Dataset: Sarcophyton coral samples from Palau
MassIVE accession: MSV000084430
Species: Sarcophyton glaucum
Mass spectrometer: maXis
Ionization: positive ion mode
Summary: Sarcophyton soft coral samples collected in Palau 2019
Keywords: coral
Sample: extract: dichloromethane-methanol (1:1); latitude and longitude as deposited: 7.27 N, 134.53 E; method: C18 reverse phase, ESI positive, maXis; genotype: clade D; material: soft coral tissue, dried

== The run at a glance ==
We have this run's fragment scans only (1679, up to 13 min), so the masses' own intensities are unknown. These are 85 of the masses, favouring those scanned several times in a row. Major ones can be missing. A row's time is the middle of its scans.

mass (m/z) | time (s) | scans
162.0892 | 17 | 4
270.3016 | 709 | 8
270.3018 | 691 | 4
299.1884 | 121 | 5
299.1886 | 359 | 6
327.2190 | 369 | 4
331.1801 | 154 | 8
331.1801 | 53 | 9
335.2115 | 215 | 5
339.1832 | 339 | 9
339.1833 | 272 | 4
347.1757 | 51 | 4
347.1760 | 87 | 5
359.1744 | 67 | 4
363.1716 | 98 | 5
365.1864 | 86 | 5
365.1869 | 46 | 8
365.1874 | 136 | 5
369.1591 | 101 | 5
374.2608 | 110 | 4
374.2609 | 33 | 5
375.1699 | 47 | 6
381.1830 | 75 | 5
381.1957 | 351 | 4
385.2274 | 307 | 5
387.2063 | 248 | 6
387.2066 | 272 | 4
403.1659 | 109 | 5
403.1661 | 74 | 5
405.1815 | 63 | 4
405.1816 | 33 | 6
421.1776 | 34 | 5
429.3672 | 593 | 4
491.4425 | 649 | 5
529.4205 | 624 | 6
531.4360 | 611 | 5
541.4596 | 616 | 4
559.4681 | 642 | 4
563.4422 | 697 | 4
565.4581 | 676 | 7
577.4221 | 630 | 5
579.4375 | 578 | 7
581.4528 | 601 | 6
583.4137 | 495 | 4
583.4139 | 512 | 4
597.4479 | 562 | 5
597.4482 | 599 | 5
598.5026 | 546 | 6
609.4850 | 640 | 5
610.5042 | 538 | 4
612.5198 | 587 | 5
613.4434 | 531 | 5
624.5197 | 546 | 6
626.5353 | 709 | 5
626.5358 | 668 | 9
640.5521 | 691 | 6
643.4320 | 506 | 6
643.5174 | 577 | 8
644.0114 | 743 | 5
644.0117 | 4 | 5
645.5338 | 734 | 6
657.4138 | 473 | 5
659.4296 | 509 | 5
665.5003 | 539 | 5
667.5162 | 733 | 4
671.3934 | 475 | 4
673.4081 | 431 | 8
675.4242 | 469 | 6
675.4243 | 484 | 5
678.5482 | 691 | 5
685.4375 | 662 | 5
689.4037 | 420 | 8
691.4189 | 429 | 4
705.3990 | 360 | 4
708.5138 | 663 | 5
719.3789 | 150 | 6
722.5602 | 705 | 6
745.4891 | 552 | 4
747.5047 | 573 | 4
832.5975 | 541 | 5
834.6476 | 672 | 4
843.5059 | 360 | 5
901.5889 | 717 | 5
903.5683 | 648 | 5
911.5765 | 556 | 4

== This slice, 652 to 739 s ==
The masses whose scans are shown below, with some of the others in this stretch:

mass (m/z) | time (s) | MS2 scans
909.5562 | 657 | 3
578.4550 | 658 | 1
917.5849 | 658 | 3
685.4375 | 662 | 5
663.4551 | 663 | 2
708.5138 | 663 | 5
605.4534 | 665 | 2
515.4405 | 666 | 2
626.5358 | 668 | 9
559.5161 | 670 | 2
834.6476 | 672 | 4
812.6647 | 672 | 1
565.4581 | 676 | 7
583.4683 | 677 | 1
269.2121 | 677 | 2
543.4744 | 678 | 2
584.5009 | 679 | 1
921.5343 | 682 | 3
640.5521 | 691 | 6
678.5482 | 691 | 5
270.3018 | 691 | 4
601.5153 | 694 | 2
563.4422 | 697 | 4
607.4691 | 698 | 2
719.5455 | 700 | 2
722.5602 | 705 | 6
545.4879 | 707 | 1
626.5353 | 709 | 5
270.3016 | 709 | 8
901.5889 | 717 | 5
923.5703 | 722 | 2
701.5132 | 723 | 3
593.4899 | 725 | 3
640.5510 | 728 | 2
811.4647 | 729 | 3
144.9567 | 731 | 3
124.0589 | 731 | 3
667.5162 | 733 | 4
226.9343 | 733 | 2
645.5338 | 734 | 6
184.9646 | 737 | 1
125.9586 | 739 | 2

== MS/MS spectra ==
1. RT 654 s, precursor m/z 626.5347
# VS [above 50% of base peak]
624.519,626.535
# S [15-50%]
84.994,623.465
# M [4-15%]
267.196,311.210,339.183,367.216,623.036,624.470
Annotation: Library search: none. No confident formula.

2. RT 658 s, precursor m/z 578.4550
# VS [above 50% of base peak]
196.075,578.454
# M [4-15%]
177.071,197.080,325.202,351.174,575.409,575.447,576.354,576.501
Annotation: Tentative composition C31H65NO6P+.

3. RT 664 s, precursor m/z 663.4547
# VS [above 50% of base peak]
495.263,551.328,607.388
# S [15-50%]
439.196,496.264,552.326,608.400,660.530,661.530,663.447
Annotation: Composition C42H64O4P+; not identified further. This scan alone may not settle the call.

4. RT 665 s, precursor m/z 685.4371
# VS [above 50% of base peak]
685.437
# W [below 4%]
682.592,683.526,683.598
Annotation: Composition C42H63NaO4P+; not identified further. Another ion of the same compound would help confirm this.

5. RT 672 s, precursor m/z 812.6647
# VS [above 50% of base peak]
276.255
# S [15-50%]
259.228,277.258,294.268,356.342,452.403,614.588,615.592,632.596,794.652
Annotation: Tentative composition C47H90NO9+.

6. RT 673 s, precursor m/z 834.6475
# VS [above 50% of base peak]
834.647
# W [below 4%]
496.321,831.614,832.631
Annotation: Tentative composition C47H89NNaO9+. Another ion of the same compound would help confirm this.

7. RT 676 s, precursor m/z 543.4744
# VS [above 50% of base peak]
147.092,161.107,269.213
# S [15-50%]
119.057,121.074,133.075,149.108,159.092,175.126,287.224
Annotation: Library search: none. No confident formula. Small ions: 161.107 C10H13N2+.

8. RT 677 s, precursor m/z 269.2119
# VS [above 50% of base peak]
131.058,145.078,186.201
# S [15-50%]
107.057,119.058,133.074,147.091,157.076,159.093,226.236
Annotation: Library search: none. No confident formula.

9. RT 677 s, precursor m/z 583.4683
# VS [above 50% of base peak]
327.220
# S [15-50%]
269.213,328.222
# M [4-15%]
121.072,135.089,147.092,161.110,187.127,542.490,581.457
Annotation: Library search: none. No confident formula.

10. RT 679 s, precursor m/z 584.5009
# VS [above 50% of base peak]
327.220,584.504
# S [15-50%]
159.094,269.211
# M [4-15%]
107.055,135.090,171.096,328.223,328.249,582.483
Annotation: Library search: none. No confident formula.

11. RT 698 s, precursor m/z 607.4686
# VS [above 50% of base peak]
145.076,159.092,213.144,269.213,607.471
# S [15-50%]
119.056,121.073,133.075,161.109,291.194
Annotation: Tentative composition C38H64NaO4+. This scan alone may not settle the call. Much of the strong signal is not assigned to this ion.

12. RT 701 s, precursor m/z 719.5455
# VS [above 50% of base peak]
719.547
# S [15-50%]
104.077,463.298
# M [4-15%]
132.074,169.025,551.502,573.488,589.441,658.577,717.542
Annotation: Tentative composition C41H76NaO8+.

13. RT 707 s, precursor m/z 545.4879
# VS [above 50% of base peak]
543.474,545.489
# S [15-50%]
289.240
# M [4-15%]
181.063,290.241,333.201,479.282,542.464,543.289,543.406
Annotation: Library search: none. Candidate ion formulas, none certain: C31H65N2O5+, score 0.13.

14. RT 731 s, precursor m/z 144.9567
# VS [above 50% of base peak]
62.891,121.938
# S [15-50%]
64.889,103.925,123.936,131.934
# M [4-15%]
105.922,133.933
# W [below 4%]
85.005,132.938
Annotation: Likely inorganic or metal-containing ion. Confidence 0.80.

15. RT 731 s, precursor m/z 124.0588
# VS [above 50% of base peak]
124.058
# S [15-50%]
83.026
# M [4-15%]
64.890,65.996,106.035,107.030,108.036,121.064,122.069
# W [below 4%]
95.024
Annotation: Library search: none. No confident formula.

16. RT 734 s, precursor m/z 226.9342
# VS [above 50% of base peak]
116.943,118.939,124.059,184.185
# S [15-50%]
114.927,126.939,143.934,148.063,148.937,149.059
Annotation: Likely inorganic or metal-containing ion. Confidence 0.80.

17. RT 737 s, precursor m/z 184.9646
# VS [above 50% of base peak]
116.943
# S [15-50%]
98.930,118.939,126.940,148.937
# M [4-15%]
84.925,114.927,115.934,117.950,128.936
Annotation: Likely inorganic or metal-containing ion. Confidence 0.80.

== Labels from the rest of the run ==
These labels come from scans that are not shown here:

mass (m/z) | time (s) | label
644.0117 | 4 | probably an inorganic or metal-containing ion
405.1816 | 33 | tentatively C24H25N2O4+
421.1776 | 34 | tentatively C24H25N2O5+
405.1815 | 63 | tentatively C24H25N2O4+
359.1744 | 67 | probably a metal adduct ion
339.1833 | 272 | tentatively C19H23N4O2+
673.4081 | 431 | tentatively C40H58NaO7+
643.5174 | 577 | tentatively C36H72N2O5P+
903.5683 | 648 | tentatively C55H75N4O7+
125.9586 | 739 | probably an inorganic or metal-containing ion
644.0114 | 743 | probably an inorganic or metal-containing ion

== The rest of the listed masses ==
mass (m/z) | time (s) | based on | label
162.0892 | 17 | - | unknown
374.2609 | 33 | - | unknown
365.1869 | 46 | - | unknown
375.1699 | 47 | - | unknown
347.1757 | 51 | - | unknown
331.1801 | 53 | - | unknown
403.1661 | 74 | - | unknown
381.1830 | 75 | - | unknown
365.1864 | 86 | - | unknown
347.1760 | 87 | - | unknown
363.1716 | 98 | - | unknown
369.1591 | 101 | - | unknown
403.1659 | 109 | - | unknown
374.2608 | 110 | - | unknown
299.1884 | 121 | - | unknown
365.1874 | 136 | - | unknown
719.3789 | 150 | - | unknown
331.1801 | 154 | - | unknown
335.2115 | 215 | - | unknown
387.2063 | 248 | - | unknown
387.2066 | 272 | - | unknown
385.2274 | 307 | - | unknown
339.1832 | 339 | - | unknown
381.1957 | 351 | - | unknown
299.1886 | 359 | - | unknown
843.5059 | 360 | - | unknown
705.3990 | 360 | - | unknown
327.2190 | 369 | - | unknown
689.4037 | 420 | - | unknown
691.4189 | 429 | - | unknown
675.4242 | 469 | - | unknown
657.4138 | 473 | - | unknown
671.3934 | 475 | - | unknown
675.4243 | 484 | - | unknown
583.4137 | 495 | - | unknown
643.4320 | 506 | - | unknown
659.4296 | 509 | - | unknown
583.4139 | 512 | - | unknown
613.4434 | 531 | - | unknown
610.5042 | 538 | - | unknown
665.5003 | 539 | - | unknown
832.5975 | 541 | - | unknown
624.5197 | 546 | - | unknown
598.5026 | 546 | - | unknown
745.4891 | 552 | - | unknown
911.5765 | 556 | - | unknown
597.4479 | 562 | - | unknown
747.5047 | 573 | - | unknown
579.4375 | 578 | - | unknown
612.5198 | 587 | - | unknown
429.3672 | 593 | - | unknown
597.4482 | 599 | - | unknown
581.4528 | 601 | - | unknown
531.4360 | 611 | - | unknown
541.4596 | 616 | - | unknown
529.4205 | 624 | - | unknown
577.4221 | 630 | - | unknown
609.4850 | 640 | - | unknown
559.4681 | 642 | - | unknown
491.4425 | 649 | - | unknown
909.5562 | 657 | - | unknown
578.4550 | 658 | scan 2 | tentatively C31H65NO6P+
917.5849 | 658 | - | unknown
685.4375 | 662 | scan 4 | probably C42H63NaO4P+
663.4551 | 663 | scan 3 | probably C42H64O4P+
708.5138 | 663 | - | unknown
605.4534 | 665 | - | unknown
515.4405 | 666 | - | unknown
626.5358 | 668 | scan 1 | unknown
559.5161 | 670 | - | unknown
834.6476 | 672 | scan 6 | tentatively C47H89NNaO9+
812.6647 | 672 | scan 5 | tentatively C47H90NO9+
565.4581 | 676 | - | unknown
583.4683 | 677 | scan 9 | unknown
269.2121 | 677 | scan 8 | unknown
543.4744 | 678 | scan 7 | unknown
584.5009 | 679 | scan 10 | unknown
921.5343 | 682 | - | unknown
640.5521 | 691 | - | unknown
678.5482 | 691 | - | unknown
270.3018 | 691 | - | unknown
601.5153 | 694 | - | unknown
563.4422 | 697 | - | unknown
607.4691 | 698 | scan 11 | tentatively C38H64NaO4+ (the spectrum may be mixed)
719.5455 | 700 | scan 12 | tentatively C41H76NaO8+
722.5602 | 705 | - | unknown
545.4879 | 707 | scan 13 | unknown
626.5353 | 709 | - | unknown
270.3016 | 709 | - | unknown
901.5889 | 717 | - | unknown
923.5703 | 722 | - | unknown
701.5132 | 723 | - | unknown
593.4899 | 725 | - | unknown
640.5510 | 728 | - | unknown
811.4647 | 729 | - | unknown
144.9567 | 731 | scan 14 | probably an inorganic or metal-containing ion
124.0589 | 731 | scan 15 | unknown
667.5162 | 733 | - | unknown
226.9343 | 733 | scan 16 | probably an inorganic or metal-containing ion
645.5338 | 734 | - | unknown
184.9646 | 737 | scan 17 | probably an inorganic or metal-containing ion